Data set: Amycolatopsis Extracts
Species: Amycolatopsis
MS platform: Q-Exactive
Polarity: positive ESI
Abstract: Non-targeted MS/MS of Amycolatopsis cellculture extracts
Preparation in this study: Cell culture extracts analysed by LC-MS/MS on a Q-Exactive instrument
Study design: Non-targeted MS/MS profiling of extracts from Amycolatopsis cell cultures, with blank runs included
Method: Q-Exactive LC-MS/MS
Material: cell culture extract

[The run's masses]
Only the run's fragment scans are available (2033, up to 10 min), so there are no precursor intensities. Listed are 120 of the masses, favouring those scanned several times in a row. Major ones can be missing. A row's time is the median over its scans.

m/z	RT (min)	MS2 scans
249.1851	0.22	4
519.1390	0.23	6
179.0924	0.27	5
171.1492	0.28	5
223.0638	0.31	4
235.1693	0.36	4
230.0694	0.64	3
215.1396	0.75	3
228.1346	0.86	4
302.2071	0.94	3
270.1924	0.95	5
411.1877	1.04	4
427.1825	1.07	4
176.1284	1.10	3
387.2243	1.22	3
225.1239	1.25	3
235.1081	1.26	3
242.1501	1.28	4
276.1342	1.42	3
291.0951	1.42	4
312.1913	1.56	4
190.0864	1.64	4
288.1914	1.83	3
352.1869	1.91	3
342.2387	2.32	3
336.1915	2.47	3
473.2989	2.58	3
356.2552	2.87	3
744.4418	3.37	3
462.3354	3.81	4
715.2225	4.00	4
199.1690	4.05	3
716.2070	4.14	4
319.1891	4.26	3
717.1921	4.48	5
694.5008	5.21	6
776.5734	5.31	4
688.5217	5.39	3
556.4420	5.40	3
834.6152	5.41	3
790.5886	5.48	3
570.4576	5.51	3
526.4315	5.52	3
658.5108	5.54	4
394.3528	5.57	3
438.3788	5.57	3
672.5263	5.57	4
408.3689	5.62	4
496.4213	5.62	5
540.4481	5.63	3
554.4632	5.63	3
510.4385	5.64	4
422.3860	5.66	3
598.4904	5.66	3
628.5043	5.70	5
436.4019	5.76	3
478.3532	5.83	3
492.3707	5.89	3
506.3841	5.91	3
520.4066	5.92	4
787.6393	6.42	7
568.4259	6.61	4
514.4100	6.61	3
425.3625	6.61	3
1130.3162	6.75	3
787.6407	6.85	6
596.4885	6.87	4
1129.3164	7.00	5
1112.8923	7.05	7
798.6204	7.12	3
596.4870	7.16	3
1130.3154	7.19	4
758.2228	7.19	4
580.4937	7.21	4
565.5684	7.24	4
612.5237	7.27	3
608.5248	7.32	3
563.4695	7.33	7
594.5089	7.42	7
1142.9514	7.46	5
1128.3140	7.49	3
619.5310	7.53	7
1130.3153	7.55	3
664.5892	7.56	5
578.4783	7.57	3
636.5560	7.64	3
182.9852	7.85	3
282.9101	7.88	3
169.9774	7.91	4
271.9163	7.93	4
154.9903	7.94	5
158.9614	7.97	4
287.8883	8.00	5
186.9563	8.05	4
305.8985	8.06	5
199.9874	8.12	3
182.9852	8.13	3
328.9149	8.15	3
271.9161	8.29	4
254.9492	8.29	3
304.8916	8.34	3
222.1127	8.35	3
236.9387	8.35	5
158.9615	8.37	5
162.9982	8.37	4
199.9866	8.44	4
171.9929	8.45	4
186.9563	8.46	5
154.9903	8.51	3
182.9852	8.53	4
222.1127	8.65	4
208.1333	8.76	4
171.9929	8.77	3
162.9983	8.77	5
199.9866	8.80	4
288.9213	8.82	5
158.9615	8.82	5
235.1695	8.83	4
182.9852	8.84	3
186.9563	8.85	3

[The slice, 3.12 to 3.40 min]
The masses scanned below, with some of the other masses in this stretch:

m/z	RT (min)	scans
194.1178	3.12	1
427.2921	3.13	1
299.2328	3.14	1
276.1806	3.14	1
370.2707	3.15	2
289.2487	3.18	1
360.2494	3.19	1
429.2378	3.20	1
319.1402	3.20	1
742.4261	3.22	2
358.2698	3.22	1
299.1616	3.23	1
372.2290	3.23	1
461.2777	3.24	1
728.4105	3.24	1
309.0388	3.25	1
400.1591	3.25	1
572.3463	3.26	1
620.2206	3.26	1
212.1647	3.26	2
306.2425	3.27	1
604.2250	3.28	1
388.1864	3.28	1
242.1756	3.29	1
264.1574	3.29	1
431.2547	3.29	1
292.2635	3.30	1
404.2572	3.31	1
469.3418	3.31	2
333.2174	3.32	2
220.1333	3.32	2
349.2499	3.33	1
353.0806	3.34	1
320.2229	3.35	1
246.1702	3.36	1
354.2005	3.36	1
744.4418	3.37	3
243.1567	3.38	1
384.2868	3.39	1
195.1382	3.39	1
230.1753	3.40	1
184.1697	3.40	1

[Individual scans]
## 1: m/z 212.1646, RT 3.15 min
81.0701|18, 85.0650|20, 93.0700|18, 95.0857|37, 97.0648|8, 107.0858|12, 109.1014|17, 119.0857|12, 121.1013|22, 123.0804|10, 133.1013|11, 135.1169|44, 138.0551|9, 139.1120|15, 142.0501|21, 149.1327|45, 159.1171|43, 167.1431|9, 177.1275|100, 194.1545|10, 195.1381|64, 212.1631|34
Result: Ion formula C12H22NO2+; adduct and structure open.
Annotated peaks:
- 212.1631 C12H22NO2+ precursor
- 195.1381 C12H19O2+
- 194.1545 C12H20NO+
- 177.1275 C12H17O+
- 167.1431 C11H19O+
- 159.1171 C12H15+
- 149.1327 C11H17+
- 139.1120 C9H15O+
- 135.1169 C10H15+
- 133.1013 C10H13+
- 123.0804 C8H11O+
- 121.1013 C9H13+
- 119.0857 C9H11+
- 109.1014 C8H13+
- 107.0858 C8H11+
- 97.0648 C6H9O+
- 95.0857 C7H11+
- 93.0700 C7H9+
- 85.0650 C5H9O+
- 81.0701 C6H9+

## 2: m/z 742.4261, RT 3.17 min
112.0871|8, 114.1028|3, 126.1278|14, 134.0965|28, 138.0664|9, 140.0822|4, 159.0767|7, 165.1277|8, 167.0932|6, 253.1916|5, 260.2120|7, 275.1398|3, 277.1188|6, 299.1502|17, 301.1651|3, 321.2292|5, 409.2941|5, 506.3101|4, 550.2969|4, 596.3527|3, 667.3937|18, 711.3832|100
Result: Neutral losses: CH5N to 711.3832, C2H5NO2 to 667.3937. By mass alone: 159.0767 C6H11N2O3+, 134.0965 C9H12N+, 126.1278 C8H16N+. No formula scored well. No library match.

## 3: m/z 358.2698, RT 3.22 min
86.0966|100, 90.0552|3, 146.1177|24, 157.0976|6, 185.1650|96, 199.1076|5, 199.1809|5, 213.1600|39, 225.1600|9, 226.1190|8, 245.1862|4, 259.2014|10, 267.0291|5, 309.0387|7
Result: C18H36N3O4+; most likely C18H35N3O4 as [M+H]+. No structure assigned.
Annotated peaks:
- 259.2014 C13H27N2O3+
- 225.1600 C12H21N2O2+
- 213.1600 C11H21N2O2+
- 199.1809 C11H23N2O+
- 199.1076 C9H15N2O3+
- 185.1650 C10H21N2O+
- 157.0976 C7H13N2O2+
- 146.1177 C7H16NO2+
- 86.0966 C5H12N+

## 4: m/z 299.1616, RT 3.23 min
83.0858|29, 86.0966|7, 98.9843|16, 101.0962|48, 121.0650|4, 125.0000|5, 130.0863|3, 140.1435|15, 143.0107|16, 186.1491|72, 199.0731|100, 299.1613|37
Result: Likely Bis(2-butoxyethyl) hydrogen phosphate, CCCCOCCOP(=O)(O)OCCOCCCC or a close isomer (C12H27O6P, [M+H]+).
Possible structures for C12H27O6P [M+H]+ (probability):
- 0.39 Bis(2-butoxyethyl) hydrogen phosphate, CCCCOCCOP(=O)(O)OCCOCCCC
- 0.61 something else
Annotated peaks:
- 299.1613 C12H28O6P+ precursor
- 199.0731 C6H16O5P+
- 143.0107 C2H8O5P+
- 125.0000 C2H6O4P+
- 121.0650 C8H9O+
- 101.0962 C6H13O+
- 98.9843 H4O4P+
- 83.0858 C6H11+

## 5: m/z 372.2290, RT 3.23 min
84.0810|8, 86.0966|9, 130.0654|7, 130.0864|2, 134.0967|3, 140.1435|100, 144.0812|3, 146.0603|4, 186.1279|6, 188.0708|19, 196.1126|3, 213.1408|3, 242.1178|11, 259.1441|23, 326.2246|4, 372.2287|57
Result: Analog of Leu-Trp (CC(C)CC(N)C(=O)NC(Cc1c[nH]c2ccccc12)C(=O)O); mass difference +54.0470, +C4H6. Formula C21H29N3O3, [M+H]+. The link is tentative.
Annotated peaks:
- 372.2287 C21H30N3O3+ precursor
- 259.1441 C15H19N2O2+
- 242.1178 C15H16NO2+
- 188.0708 C11H10NO2+
- 186.1279 C13H16N+
- 146.0603 C9H8NO+
- 144.0812 C10H10N+
- 140.1435 C9H18N+
- 130.0864 C6H12NO2+
- 130.0654 C9H8N+
- 86.0966 C5H12N+

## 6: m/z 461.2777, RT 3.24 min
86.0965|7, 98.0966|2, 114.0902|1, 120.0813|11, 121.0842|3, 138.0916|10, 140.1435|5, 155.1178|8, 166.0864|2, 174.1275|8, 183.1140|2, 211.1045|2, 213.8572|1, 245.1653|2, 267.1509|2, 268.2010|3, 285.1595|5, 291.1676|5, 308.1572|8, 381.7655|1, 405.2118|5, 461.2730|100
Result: By mass alone: 174.1275 C12H16N+, 140.1435 C9H18N+, 138.0916 C8H12NO+, 120.0813 C8H10N+, 98.0966 C6H12N+, 86.0965 C5H12N+. Possible markers: 120.0813 (phenylalanine immonium), 86.0965 (leucine or isoleucine immonium). No formula scored well. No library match.

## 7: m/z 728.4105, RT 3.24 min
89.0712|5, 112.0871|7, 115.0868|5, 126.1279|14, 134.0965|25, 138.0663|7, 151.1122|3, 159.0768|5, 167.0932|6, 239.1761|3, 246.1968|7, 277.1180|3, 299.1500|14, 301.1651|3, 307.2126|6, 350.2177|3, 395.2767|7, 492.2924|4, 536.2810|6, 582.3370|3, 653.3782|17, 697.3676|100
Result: Tentative composition C35H54N9O8+. Class: Peptidomimetics.
Annotated peaks:
- 697.3676 C34H49N8O8+
- 653.3782 C33H49N8O6+
- 536.2810 C24H38N7O7+
- 246.1968 C15H24N3+
- 167.0932 C7H11N4O+
- 159.0768 C6H11N2O3+
- 138.0663 C6H8N3O+
- 134.0965 C9H12N+
- 126.1279 C8H16N+
- 115.0868 C5H11N2O+
- 112.0871 C5H10N3+
- 89.0712 C3H9N2O+

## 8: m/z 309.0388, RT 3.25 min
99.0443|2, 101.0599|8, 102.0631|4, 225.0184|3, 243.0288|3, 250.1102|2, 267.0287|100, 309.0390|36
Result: Neutral losses: C2H2O to 267.0287. Ranked ion formulas (unconfirmed): C9H13N2O8S+ 0.55. The first would be C9H12N2O8S as [M+H]+. Under C9H13N2O8S+: assigned product ions: 267.0287 C7H11N2O7S+, 101.0599 C5H9O2+. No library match.

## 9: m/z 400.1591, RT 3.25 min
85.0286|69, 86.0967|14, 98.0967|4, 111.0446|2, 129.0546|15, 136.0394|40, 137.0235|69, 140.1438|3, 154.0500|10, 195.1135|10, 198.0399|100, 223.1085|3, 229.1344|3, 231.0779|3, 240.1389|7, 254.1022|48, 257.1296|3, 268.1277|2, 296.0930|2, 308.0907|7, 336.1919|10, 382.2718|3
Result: Neutral losses: C6H10O4 to 254.1022. By mass alone: 86.0967 C5H12N+, 85.0286 C4H5O2+. No formula scored well. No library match.

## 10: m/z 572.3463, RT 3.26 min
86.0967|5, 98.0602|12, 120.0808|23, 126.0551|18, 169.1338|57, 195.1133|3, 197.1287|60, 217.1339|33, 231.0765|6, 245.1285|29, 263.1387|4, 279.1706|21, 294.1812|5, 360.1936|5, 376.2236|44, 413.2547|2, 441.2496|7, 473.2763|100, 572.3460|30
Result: Tentatively CC(C)CC(NC(=O)C(Cc1ccccc1)NC(=O)C1CCCN1C(=O)C1CCCN1C(=O)C(N)C(C)C)C(=O)O or a related isomer (C30H45N5O6, [M+H]+).
Annotated peaks:
- 572.3460 C30H46N5O6+ precursor
- 473.2763 C25H37N4O5+
- 441.2496 C24H33N4O4+
- 376.2236 C20H30N3O4+
- 294.1812 C15H24N3O3+
- 279.1706 C15H23N2O3+
- 263.1387 C14H19N2O3+
- 245.1285 C14H17N2O2+
- 231.0765 C12H11N2O3+
- 217.1339 C13H17N2O+
- 197.1287 C10H17N2O2+
- 169.1338 C9H17N2O+
- 126.0551 C6H8NO2+
- 120.0808 C8H10N+
- 98.0602 C5H8NO+
- 86.0967 C5H12N+

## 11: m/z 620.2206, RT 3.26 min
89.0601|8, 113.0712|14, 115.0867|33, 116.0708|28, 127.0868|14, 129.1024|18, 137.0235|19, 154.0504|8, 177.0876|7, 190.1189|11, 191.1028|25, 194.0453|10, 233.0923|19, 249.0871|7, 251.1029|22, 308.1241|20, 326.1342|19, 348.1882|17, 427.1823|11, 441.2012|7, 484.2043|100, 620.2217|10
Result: By mass alone: 154.0504 C7H8NO3+, 127.0868 C6H11N2O+, 116.0708 C5H10NO2+, 115.0867 C5H11N2O+, 113.0712 C5H9N2O+, 89.0601 C4H9O2+. No formula scored well. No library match.

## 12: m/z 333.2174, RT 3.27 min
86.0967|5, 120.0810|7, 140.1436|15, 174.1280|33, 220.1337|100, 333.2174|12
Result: Formula C19H28N2O3 ([M+H]+), rings plus double bonds: 7. No structure assigned.
Annotated peaks:
- 333.2174 C19H29N2O3+ precursor
- 220.1337 C13H18NO2+
- 174.1280 C12H16N+
- 140.1436 C9H18N+
- 120.0810 C8H10N+
- 86.0967 C5H12N+

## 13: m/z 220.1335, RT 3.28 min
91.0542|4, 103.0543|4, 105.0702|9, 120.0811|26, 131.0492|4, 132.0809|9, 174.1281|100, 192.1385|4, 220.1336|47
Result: Ion formula C13H18NO2+; adduct and structure open.
Annotated peaks:
- 220.1336 C13H18NO2+ precursor
- 192.1385 C12H18NO+
- 174.1281 C12H16N+
- 132.0809 C9H10N+
- 120.0811 C8H10N+
- 105.0702 C8H9+
- 103.0543 C8H7+

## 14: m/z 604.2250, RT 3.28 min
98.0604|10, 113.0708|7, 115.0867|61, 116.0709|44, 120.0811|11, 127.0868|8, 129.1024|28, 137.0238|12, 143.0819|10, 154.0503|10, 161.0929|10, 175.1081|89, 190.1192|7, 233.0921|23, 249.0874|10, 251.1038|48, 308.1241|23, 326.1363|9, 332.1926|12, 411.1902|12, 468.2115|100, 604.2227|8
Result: By mass alone: 154.0503 C7H8NO3+, 143.0819 C6H11N2O2+, 120.0811 C8H10N+, 116.0709 C5H10NO2+, 115.0867 C5H11N2O+, 113.0708 C5H9N2O+, 98.0604 C5H8NO+. No formula scored well. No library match.

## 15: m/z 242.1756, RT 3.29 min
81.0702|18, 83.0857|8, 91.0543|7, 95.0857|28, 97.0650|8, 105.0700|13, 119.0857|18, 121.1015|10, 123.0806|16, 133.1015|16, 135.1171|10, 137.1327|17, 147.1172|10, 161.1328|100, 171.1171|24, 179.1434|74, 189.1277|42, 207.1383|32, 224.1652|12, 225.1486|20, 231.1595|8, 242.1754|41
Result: Ion formula C13H24NO3+; adduct and structure open.
Annotated peaks:
- 242.1754 C13H24NO3+ precursor
- 225.1486 C13H21O3+
- 224.1652 C13H22NO2+
- 207.1383 C13H19O2+
- 189.1277 C13H17O+
- 179.1434 C12H19O+
- 171.1171 C13H15+
- 161.1328 C12H17+
- 147.1172 C11H15+
- 137.1327 C10H17+
- 135.1171 C10H15+
- 133.1015 C10H13+
- 123.0806 C8H11O+
- 121.1015 C9H13+
- 119.0857 C9H11+
- 105.0700 C8H9+
- 97.0650 C6H9O+
- 95.0857 C7H11+
- 91.0543 C7H7+
- 83.0857 C6H11+
- 81.0702 C6H9+

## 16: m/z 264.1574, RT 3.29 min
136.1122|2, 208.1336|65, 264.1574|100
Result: Ion formula C13H23NNaO3+; adduct and structure open. Another ion of the same compound would help confirm this.
Annotated peaks:
- 264.1574 C13H23NNaO3+ precursor
- 208.1336 C12H18NO2+

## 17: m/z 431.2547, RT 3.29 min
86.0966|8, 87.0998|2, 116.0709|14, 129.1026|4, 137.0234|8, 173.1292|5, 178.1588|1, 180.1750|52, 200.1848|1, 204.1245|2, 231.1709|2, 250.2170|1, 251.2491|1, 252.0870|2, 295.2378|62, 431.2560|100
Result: By mass alone: 129.1026 C6H13N2O+, 116.0709 C5H10NO2+, 86.0966 C5H12N+. Ranked ion formulas (unconfirmed): C24H35N2O5+ 0.45. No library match.

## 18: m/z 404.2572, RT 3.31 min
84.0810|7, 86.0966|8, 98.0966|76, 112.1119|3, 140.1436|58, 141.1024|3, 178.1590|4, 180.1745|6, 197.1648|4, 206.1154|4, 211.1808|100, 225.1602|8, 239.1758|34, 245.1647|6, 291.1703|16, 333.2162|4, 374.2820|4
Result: By mass alone: 140.1436 C9H18N+, 98.0966 C6H12N+, 86.0966 C5H12N+, 84.0810 C5H10N+. No formula scored well. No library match.

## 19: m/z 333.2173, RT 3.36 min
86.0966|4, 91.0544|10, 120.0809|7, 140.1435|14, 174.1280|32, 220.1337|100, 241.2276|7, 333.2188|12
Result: Formula only (level 4): C19H28N2O3, [M+H]+.
Annotated peaks:
- 333.2188 C19H29N2O3+ precursor
- 220.1337 C13H18NO2+
- 174.1280 C12H16N+
- 140.1435 C9H18N+
- 120.0809 C8H10N+
- 91.0544 C7H7+

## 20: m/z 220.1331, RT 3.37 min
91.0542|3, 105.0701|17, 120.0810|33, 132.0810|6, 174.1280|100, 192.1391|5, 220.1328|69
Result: Ion formula C13H18NO2+; adduct and structure open.
Annotated peaks:
- 220.1328 C13H18NO2+ precursor
- 192.1391 C12H18NO+
- 174.1280 C12H16N+
- 132.0810 C9H10N+
- 120.0810 C8H10N+
- 105.0701 C8H9+

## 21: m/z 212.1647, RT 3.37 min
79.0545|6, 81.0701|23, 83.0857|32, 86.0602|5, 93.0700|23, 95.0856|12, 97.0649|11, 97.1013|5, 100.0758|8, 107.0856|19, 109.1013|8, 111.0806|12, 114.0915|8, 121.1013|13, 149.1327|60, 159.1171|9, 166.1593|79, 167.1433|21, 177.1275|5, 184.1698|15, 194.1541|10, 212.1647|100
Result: Ion formula C12H22NO2+; adduct and structure open.
Annotated peaks:
- 212.1647 C12H22NO2+ precursor
- 194.1541 C12H20NO+
- 184.1698 C11H22NO+
- 177.1275 C12H17O+
- 167.1433 C11H19O+
- 166.1593 C11H20N+
- 159.1171 C12H15+
- 149.1327 C11H17+
- 121.1013 C9H13+
- 114.0915 C6H12NO+
- 111.0806 C7H11O+
- 109.1013 C8H13+
- 107.0856 C8H11+
- 100.0758 C5H10NO+
- 97.1013 C7H13+
- 97.0649 C6H9O+
- 95.0856 C7H11+
- 93.0700 C7H9+
- 86.0602 C4H8NO+
- 83.0857 C6H11+
- 81.0701 C6H9+
- 79.0545 C6H7+

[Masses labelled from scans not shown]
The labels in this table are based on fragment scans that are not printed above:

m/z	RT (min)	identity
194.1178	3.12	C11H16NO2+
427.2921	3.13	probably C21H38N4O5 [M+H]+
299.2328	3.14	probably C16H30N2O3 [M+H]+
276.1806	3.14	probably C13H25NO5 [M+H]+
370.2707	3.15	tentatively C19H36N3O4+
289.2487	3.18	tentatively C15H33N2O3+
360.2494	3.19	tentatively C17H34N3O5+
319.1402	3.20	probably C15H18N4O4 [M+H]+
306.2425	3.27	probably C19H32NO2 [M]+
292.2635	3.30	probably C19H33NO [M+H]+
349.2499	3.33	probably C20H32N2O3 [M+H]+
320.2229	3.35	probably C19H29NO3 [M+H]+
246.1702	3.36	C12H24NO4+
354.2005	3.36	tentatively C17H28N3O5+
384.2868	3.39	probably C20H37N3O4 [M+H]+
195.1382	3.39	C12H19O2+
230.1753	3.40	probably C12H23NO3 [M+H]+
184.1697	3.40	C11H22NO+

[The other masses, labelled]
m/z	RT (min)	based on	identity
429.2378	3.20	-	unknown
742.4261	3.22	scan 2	unknown
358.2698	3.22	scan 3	probably C18H35N3O4 [M+H]+
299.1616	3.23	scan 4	likely Bis(2-butoxyethyl) hydrogen phosphate or an isomer, C12H27O6P [M+H]+, usually a lab contaminant
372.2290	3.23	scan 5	probably C21H29N3O3 [M+H]+
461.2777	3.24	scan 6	unknown
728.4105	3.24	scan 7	tentatively C35H54N9O8+
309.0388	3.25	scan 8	unknown
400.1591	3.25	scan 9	unknown
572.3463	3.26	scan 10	tentatively CC(C)CC(NC(=O)C(Cc1ccccc1)NC(=O)C1CCCN1C(=O)C1CCCN1C(=O)C(N)C(C)C)C(=O)O or an isomer, C30H45N5O6 [M+H]+
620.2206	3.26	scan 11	unknown
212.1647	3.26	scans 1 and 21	C12H22NO2+
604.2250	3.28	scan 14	unknown
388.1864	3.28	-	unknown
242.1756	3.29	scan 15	C13H24NO3+
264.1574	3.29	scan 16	probably C13H23NNaO3+
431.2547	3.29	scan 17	unknown
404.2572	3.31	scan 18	unknown
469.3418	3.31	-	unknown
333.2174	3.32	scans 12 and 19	probably C19H28N2O3 [M+H]+
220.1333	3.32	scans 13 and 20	C13H18NO2+
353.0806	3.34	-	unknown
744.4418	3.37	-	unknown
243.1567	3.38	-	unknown